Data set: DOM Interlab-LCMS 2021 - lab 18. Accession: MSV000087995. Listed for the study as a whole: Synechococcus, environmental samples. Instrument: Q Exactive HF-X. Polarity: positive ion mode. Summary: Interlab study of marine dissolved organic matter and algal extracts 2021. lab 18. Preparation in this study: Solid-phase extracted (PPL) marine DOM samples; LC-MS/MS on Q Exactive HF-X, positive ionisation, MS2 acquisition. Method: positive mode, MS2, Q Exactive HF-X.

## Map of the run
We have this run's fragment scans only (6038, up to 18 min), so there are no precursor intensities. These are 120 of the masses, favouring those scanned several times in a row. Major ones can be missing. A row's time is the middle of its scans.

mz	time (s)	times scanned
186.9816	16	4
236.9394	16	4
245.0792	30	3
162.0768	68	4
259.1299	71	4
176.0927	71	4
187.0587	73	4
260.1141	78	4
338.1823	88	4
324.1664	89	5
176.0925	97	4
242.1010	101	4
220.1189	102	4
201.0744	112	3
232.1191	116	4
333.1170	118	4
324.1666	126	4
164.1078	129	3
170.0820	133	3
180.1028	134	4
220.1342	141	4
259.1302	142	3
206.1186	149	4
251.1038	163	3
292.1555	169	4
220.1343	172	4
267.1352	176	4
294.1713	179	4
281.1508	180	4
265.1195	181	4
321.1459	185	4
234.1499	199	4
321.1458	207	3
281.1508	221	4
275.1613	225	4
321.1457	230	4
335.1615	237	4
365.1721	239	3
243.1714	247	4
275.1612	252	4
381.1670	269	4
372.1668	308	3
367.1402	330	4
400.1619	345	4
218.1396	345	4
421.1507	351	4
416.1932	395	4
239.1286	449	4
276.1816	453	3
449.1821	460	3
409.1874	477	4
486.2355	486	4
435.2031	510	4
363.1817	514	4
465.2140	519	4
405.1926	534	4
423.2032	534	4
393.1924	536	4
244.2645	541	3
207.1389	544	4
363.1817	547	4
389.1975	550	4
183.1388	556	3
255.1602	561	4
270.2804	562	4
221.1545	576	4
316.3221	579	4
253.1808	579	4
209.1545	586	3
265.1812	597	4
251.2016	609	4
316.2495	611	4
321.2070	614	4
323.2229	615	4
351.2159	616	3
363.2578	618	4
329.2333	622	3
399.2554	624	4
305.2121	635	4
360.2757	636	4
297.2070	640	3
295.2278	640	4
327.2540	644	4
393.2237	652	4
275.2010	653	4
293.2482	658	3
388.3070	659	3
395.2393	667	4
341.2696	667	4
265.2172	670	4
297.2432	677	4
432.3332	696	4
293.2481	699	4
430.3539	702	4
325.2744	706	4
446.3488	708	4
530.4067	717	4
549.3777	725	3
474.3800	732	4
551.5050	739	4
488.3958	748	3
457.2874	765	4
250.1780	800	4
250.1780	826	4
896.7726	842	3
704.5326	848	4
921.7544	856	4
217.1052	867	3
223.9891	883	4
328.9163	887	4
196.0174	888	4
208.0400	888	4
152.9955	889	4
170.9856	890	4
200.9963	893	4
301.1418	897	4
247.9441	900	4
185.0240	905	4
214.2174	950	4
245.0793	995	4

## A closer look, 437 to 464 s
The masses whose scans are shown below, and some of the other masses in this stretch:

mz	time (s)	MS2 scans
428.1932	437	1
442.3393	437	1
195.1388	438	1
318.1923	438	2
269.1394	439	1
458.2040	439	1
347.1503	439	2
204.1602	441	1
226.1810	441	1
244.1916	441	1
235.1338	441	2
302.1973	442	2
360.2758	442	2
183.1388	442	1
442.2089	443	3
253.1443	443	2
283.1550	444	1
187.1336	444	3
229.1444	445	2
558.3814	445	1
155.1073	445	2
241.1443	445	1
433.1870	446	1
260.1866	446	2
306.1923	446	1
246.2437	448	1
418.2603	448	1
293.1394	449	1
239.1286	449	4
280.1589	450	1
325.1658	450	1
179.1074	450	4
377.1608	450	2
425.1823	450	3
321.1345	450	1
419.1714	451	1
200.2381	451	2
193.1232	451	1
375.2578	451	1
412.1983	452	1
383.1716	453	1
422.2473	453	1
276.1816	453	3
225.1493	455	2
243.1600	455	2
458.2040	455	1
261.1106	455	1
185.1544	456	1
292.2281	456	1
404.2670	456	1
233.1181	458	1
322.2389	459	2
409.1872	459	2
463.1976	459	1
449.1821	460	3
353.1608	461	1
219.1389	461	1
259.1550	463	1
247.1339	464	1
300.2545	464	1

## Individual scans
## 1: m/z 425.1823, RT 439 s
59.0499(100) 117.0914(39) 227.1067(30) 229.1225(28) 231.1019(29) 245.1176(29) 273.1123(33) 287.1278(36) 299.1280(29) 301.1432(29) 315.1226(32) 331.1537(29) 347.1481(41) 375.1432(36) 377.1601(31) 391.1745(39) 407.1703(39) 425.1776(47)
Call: Ion formula probably C21H29O9+.
Peak formulas, by exact mass:
59.0499: C3H7O+
117.0914: C6H13O2+
227.1067: C15H15O2+
229.1225: C15H17O2+
231.1019: C14H15O3+
245.1176: C15H17O3+
273.1123: C16H17O4+
287.1278: C17H19O4+
299.1280: C18H19O4+
301.1432: C18H21O4+
315.1226: C18H19O5+
331.1537: C19H23O5+
347.1481: C19H23O6+
375.1432: C20H23O7+
377.1601: C20H25O7+
407.1703: C21H27O8+
425.1776: precursor

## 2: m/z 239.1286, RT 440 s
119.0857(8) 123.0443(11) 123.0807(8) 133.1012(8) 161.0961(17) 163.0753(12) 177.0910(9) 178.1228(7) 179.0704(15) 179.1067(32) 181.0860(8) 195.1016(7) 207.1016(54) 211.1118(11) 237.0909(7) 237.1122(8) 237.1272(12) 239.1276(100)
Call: Ion C13H19O4+, likely [M+H]+ of C13H18O4; structure open.
Peak formulas, by exact mass:
119.0857: C9H11+
123.0443: C7H7O2+
123.0807: C8H11O+
133.1012: C10H13+
161.0961: C11H13O+
163.0753: C10H11O2+
177.0910: C11H13O2+
179.0704: C10H11O3+
179.1067: C11H15O2+
181.0860: C10H13O3+
195.1016: C11H15O3+
207.1016: C12H15O3+
239.1276: precursor

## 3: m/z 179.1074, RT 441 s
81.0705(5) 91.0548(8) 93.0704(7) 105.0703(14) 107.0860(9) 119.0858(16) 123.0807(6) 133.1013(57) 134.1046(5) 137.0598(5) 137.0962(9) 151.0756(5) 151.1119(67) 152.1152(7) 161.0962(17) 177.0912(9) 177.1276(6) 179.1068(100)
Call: Ion formula C11H15O2+; adduct and structure open.
Peak formulas, by exact mass:
81.0705: C6H9+
91.0548: C7H7+
93.0704: C7H9+
105.0703: C8H9+
107.0860: C8H11+
119.0858: C9H11+
123.0807: C8H11O+
133.1013: C10H13+
137.0598: C8H9O2+
137.0962: C9H13O+
151.0756: C9H11O2+
151.1119: C10H15O+
161.0962: C11H13O+
179.1068: precursor

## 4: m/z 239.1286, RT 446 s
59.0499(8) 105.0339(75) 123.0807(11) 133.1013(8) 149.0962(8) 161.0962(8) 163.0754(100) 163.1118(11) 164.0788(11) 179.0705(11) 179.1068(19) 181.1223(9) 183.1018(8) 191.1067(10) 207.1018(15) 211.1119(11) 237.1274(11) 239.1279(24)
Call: Ion C13H19O4+, likely [M+H]+ of C13H18O4; structure open. Likely class: Benzene and substituted derivatives.
Peak formulas, by exact mass:
59.0499: C3H7O+
105.0339: C7H5O+
123.0807: C8H11O+
133.1013: C10H13+
149.0962: C10H13O+
161.0962: C11H13O+
163.0754: C10H11O2+
163.1118: C11H15O+
179.0705: C10H11O3+
179.1068: C11H15O2+
181.1223: C11H17O2+
183.1018: C10H15O3+
191.1067: C12H15O2+
207.1018: C12H15O3+
239.1279: precursor

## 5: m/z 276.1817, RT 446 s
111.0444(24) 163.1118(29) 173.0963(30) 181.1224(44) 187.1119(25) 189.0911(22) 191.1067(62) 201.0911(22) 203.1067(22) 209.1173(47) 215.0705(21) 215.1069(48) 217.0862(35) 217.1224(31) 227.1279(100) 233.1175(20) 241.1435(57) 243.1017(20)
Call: Ion C13H26NO5+, likely [M+NH4]+ of C13H22O5; structure open.
Peak formulas, by exact mass:
111.0444: C6H7O2+
163.1118: C11H15O+
173.0963: C12H13O+
181.1224: C11H17O2+
187.1119: C13H15O+
191.1067: C12H15O2+
209.1173: C12H17O3+
227.1279: C12H19O4+
241.1435: C13H21O4+

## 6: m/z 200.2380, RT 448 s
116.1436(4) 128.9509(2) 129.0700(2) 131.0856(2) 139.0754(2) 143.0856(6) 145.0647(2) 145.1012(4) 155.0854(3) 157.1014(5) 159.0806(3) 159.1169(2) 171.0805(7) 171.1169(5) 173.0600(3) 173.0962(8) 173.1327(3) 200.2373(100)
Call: Ion formula probably C13H30N+.

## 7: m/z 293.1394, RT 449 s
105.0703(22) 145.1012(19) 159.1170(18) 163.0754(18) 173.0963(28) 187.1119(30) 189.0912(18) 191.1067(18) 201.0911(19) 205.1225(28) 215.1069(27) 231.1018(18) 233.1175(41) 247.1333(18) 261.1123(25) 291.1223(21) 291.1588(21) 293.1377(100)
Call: Ion formula C16H21O5+; adduct and structure open.
Peak formulas, by exact mass:
105.0703: C8H9+
145.1012: C11H13+
159.1170: C12H15+
163.0754: C10H11O2+
173.0963: C12H13O+
187.1119: C13H15O+
189.0912: C12H13O2+
191.1067: C12H15O2+
201.0911: C13H13O2+
205.1225: C13H17O2+
215.1069: C14H15O2+
231.1018: C14H15O3+
233.1175: C14H17O3+
247.1333: C15H19O3+
261.1123: C15H17O4+
293.1377: precursor

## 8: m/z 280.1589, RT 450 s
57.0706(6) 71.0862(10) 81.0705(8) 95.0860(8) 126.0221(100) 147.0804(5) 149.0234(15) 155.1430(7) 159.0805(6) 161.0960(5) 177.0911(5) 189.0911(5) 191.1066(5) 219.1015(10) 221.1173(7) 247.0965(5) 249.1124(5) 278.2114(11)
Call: Fragments with one fitting formula: 95.0860 C7H11+, 81.0705 C6H9+, 71.0862 C5H11+, 57.0706 C4H9+. Ranked ion formulas (unconfirmed): C12H26NO4S+, score 0.32. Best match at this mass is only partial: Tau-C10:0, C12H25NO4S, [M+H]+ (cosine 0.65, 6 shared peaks).

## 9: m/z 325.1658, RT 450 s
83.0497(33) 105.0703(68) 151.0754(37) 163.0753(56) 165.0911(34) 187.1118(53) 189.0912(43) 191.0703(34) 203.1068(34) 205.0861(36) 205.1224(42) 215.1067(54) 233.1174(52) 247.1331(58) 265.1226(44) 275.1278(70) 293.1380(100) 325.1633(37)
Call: Ion C17H25O6+, likely [M+H]+ of C17H24O6; structure open.
Peak formulas, by exact mass:
83.0497: C5H7O+
105.0703: C8H9+
151.0754: C9H11O2+
163.0753: C10H11O2+
165.0911: C10H13O2+
187.1118: C13H15O+
189.0912: C12H13O2+
191.0703: C11H11O3+
203.1068: C13H15O2+
205.0861: C12H13O3+
205.1224: C13H17O2+
215.1067: C14H15O2+
233.1174: C14H17O3+
247.1331: C15H19O3+
275.1278: C16H19O4+
293.1380: C16H21O5+
325.1633: precursor

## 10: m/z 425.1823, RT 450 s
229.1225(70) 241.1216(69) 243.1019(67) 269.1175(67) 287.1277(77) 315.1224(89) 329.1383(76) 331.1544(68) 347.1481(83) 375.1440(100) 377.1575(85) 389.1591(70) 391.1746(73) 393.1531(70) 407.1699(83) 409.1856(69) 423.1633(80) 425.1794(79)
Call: Ion C21H29O9+, likely [M+H]+ of C21H28O9; structure open.
Peak formulas, by exact mass:
229.1225: C15H17O2+
241.1216: C16H17O2+
243.1019: C15H15O3+
287.1277: C17H19O4+
315.1224: C18H19O5+
329.1383: C19H21O5+
331.1544: C19H23O5+
347.1481: C19H23O6+
375.1440: C20H23O7+
389.1591: C21H25O7+
393.1531: C20H25O8+
407.1699: C21H27O8+
425.1794: precursor

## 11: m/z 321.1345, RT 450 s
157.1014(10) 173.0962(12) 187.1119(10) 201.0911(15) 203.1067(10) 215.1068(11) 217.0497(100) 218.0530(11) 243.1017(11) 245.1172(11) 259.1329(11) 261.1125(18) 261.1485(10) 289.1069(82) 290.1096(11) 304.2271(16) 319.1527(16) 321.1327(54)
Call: Ion C17H21O6+, likely [M+H]+ of C17H20O6; structure open.
Peak formulas, by exact mass:
157.1014: C12H13+
173.0962: C12H13O+
187.1119: C13H15O+
201.0911: C13H13O2+
203.1067: C13H15O2+
215.1068: C14H15O2+
217.0497: C12H9O4+
243.1017: C15H15O3+
245.1172: C15H17O3+
259.1329: C16H19O3+
261.1125: C15H17O4+
289.1069: C16H17O5+
321.1327: precursor

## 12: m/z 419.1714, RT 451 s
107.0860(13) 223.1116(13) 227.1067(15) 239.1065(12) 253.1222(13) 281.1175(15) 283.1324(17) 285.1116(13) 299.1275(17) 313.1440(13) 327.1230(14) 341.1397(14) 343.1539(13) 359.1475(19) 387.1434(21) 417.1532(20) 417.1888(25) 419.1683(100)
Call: Ion formula C22H27O8+; adduct and structure open.
Peak formulas, by exact mass:
107.0860: C8H11+
223.1116: C16H15O+
227.1067: C15H15O2+
239.1065: C16H15O2+
253.1222: C17H17O2+
281.1175: C18H17O3+
283.1324: C18H19O3+
285.1116: C17H17O4+
299.1275: C18H19O4+
313.1440: C19H21O4+
327.1230: C19H19O5+
341.1397: C20H21O5+
343.1539: C20H23O5+
359.1475: C20H23O6+
387.1434: C21H23O7+
419.1683: precursor

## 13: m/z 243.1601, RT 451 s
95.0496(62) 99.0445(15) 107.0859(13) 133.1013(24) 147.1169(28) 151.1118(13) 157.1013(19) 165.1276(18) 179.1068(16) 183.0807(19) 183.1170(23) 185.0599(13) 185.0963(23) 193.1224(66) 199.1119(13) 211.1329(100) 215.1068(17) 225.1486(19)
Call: Ion C13H23O4+, likely [M+H]+ of C13H22O4; structure open.
Peak formulas, by exact mass:
95.0496: C6H7O+
99.0445: C5H7O2+
107.0859: C8H11+
133.1013: C10H13+
147.1169: C11H15+
151.1118: C10H15O+
157.1013: C12H13+
165.1276: C11H17O+
179.1068: C11H15O2+
193.1224: C12H17O2+
211.1329: C12H19O3+
225.1486: C13H21O3+

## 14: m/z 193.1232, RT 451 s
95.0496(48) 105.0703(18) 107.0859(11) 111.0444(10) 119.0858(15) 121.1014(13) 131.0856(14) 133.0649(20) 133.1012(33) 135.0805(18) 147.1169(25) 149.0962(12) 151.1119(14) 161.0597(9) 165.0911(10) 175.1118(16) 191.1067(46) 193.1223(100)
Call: Ion formula C12H17O2+; adduct and structure open.
Peak formulas, by exact mass:
95.0496: C6H7O+
105.0703: C8H9+
107.0859: C8H11+
111.0444: C6H7O2+
119.0858: C9H11+
121.1014: C9H13+
131.0856: C10H11+
133.0649: C9H9O+
133.1012: C10H13+
135.0805: C9H11O+
147.1169: C11H15+
149.0962: C10H13O+
151.1119: C10H15O+
165.0911: C10H13O2+
175.1118: C12H15O+
193.1223: precursor

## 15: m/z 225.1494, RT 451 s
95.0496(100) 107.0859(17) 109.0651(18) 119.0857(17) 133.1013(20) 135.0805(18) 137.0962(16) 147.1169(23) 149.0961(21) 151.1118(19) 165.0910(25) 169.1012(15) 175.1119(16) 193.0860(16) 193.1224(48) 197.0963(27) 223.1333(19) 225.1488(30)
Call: Ion C13H21O3+, likely [M+H]+ of C13H20O3; structure open.
Peak formulas, by exact mass:
95.0496: C6H7O+
107.0859: C8H11+
109.0651: C7H9O+
119.0857: C9H11+
133.1013: C10H13+
135.0805: C9H11O+
137.0962: C9H13O+
147.1169: C11H15+
149.0961: C10H13O+
151.1118: C10H15O+
165.0910: C10H13O2+
175.1119: C12H15O+
193.1224: C12H17O2+
225.1488: precursor

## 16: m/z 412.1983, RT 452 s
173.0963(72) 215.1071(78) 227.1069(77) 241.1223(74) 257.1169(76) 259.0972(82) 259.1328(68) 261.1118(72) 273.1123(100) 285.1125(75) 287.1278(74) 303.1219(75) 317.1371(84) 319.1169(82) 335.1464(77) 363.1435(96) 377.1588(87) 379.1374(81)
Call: Ion formula probably C20H30NO8+.
Peak formulas, by exact mass:
173.0963: C12H13O+
215.1071: C14H15O2+
259.1328: C16H19O3+
261.1118: C15H17O4+
285.1125: C17H17O4+
287.1278: C17H19O4+
303.1219: C17H19O5+
317.1371: C18H21O5+
319.1169: C17H19O6+
363.1435: C19H23O7+
377.1588: C20H25O7+

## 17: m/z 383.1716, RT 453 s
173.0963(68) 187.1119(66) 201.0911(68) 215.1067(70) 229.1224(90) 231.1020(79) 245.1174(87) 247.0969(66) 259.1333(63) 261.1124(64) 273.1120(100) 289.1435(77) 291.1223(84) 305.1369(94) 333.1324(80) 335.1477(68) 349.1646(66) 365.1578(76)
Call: Ion formula probably C19H27O8+.
Peak formulas, by exact mass:
173.0963: C12H13O+
187.1119: C13H15O+
201.0911: C13H13O2+
215.1067: C14H15O2+
229.1224: C15H17O2+
231.1020: C14H15O3+
245.1174: C15H17O3+
247.0969: C14H15O4+
259.1333: C16H19O3+
261.1124: C15H17O4+
273.1120: C16H17O4+
289.1435: C17H21O4+
291.1223: C16H19O5+
333.1324: C18H21O6+
335.1477: C18H23O6+
Structure candidates for C19H26O8 [M+H]+, most likely first:
0.13 CC(=O)OCC12CC(OC(C)=O)C(C)=CC1OC1C(O)C(O)C2(C)C12CO2
0.87 something else

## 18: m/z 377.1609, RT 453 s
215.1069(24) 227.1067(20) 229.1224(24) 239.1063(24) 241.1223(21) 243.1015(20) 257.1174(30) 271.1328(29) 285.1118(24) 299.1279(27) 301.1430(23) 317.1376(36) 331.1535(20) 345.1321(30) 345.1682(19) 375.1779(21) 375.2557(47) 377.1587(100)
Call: Ion C20H25O7+, likely [M+H]+ of C20H24O7; structure open.
Peak formulas, by exact mass:
215.1069: C14H15O2+
227.1067: C15H15O2+
229.1224: C15H17O2+
239.1063: C16H15O2+
241.1223: C16H17O2+
243.1015: C15H15O3+
257.1174: C16H17O3+
271.1328: C17H19O3+
285.1118: C17H17O4+
299.1279: C18H19O4+
301.1430: C18H21O4+
317.1376: C18H21O5+
331.1535: C19H23O5+
345.1321: C19H21O6+
377.1587: precursor

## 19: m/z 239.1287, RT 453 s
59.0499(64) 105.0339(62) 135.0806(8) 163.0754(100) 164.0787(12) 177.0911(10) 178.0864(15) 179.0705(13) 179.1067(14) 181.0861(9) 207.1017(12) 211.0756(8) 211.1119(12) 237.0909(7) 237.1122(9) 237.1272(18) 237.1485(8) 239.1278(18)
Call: Ion C13H19O4+, likely [M+H]+ of C13H18O4; structure open.
Peak formulas, by exact mass:
59.0499: C3H7O+
105.0339: C7H5O+
135.0806: C9H11O+
163.0754: C10H11O2+
177.0911: C11H13O2+
179.0705: C10H11O3+
179.1067: C11H15O2+
181.0861: C10H13O3+
207.1017: C12H15O3+
239.1278: precursor
Structure candidates for C13H18O4 [M+H]+, most likely first:
0.13 1-(2-hydroxypropoxy)propan-2-yl benzoate, CC(O)COCC(C)OC(=O)c1ccccc1
0.09 1-(1-hydroxypropan-2-yloxy)propan-2-yl benzoate, CC(CO)OCC(C)OC(=O)c1ccccc1
0.78 something else

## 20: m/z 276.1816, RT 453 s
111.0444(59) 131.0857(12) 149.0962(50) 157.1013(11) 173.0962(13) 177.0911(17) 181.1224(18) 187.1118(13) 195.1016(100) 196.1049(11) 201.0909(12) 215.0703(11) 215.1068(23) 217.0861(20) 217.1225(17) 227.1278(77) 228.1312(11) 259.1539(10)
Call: Tentatively dimethyl 6-oxoundecanedioate, COC(=O)CCCCC(=O)CCCCC(=O)OC or a related isomer (C13H22O5, [M+NH4]+).
Peak formulas, by exact mass:
111.0444: C6H7O2+
131.0857: C10H11+
149.0962: C10H13O+
157.1013: C12H13+
173.0962: C12H13O+
177.0911: C11H13O2+
181.1224: C11H17O2+
187.1118: C13H15O+
195.1016: C11H15O3+
227.1278: C12H19O4+
259.1539: C13H23O5+
Structure candidates for C13H22O5 [M+NH4]+, most likely first:
0.20 dimethyl 6-oxoundecanedioate, COC(=O)CCCCC(=O)CCCCC(=O)OC
0.80 something else

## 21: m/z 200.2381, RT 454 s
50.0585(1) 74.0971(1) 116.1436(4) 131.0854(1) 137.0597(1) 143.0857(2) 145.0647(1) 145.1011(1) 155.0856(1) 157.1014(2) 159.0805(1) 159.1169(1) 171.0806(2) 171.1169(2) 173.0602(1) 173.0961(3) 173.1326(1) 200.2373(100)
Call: Ion formula probably C13H30N+.

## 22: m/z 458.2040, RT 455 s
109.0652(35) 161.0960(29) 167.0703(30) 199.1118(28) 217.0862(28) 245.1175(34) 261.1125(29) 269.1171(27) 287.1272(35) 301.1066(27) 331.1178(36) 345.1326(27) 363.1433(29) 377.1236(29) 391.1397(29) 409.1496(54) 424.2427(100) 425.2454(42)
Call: No confident match or formula.

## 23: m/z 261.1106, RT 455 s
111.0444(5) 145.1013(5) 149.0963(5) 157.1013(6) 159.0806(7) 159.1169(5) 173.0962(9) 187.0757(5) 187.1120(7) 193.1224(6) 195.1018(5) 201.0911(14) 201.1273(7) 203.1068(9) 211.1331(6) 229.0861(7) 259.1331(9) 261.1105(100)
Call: Ion C13H18NaO4+, likely [M+Na]+ of C13H18O4; structure open.
Peak formulas, by exact mass:
111.0444: C6H7O2+
145.1013: C11H13+
149.0963: C10H13O+
157.1013: C12H13+
159.0806: C11H11O+
159.1169: C12H15+
173.0962: C12H13O+
187.0757: C12H11O2+
187.1120: C13H15O+
193.1224: C12H17O2+
195.1018: C11H15O3+
201.0911: C13H13O2+
203.1068: C13H15O2+
261.1105: precursor

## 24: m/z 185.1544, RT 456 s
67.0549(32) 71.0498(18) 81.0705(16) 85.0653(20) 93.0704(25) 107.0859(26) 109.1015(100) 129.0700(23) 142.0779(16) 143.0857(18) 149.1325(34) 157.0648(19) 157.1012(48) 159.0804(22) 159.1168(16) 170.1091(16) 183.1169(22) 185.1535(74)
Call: Ion C11H21O2+, likely [M+H]+ of C11H20O2; structure open.
Peak formulas, by exact mass:
67.0549: C5H7+
71.0498: C4H7O+
81.0705: C6H9+
85.0653: C5H9O+
93.0704: C7H9+
107.0859: C8H11+
109.1015: C8H13+
149.1325: C11H17+
185.1535: precursor

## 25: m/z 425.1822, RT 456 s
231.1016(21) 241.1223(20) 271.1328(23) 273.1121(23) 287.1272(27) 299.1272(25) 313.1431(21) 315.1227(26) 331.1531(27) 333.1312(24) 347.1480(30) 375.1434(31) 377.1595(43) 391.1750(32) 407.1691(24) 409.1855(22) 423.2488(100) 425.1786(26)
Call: Ion C21H29O9+, likely [M+H]+ of C21H28O9; structure open.
Peak formulas, by exact mass:
231.1016: C14H15O3+
241.1223: C16H17O2+
271.1328: C17H19O3+
273.1121: C16H17O4+
287.1272: C17H19O4+
299.1272: C18H19O4+
313.1431: C19H21O4+
315.1227: C18H19O5+
331.1531: C19H23O5+
347.1480: C19H23O6+
375.1434: C20H23O7+
377.1595: C20H25O7+
407.1691: C21H27O8+
425.1786: precursor

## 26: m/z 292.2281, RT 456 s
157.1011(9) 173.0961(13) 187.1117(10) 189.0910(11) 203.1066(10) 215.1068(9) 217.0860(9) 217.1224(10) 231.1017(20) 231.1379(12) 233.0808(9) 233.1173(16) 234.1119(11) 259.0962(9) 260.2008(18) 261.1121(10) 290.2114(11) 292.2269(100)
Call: Ion formula probably C18H30NO2+.

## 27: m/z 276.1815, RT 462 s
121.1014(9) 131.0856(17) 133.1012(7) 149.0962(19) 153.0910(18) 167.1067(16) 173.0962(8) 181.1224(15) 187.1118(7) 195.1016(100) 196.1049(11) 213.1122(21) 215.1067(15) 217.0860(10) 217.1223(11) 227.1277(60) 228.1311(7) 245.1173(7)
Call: Ion C13H26NO5+, likely [M+NH4]+ of C13H22O5; structure open.
Peak formulas, by exact mass:
121.1014: C9H13+
131.0856: C10H11+
133.1012: C10H13+
149.0962: C10H13O+
167.1067: C10H15O2+
173.0962: C12H13O+
181.1224: C11H17O2+
187.1118: C13H15O+
195.1016: C11H15O3+
213.1122: C11H17O4+
227.1277: C12H19O4+

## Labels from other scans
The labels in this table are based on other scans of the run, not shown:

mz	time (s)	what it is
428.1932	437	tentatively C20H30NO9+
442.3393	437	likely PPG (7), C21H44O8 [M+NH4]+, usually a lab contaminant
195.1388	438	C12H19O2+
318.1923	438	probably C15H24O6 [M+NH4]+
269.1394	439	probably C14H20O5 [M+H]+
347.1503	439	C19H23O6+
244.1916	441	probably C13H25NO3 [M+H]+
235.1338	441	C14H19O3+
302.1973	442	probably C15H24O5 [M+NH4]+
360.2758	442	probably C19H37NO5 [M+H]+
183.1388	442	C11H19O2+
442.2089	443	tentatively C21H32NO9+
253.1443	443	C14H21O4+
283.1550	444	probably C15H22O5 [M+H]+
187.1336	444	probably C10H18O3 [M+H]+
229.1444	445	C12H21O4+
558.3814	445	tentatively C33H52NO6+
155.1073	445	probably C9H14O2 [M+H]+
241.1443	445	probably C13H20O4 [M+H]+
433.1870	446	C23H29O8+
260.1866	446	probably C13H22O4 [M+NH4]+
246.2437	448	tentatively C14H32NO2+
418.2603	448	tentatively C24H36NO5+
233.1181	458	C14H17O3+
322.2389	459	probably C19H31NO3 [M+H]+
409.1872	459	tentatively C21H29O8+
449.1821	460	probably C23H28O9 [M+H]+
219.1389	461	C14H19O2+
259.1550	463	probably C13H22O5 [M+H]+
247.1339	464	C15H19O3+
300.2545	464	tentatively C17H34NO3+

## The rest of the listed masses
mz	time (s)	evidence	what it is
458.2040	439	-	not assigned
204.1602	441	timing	probably [M+NH4]+ of the molecule that gives 187.1336 (C10H18O3)
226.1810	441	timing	probably [M+H-H2O]+ of the molecule that gives 244.1916 (C13H25NO3)
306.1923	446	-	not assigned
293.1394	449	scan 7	C16H21O5+
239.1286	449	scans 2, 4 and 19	probably C13H18O4 [M+H]+
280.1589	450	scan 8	not assigned
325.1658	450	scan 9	probably C17H24O6 [M+H]+
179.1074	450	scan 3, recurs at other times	C11H15O2+ (perhaps background, or a peak's tail)
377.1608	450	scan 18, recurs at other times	probably C20H24O7 [M+H]+ (perhaps background, or a peak's tail)
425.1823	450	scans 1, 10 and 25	probably C21H28O9 [M+H]+
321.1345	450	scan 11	probably C17H20O6 [M+H]+
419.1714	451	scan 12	C22H27O8+
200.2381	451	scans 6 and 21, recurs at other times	tentatively C13H30N+ (perhaps background, or a peak's tail)
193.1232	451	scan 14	C12H17O2+
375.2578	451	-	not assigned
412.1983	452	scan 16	tentatively C20H30NO8+
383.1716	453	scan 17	tentatively C19H27O8+
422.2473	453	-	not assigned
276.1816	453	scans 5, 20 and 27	tentatively dimethyl 6-oxoundecanedioate or an isomer, C13H22O5 [M+NH4]+
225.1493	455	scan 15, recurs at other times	probably C13H20O3 [M+H]+ (perhaps background, or a peak's tail)
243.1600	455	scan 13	probably C13H22O4 [M+H]+
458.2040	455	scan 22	not assigned
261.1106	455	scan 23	probably C13H18O4 [M+Na]+
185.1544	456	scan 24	probably C11H20O2 [M+H]+
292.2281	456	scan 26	tentatively C18H30NO2+
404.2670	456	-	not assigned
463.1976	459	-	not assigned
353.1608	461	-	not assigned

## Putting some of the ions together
- At 441 s, 2 masses probably come from one molecule, C13H25NO3: 244.1916 [M+H]+ and 226.1810 [M+H-H2O]+.
- At 444 s, 2 masses probably come from one molecule, C10H18O3: 187.1336 [M+H]+ and 204.1602 [M+NH4]+.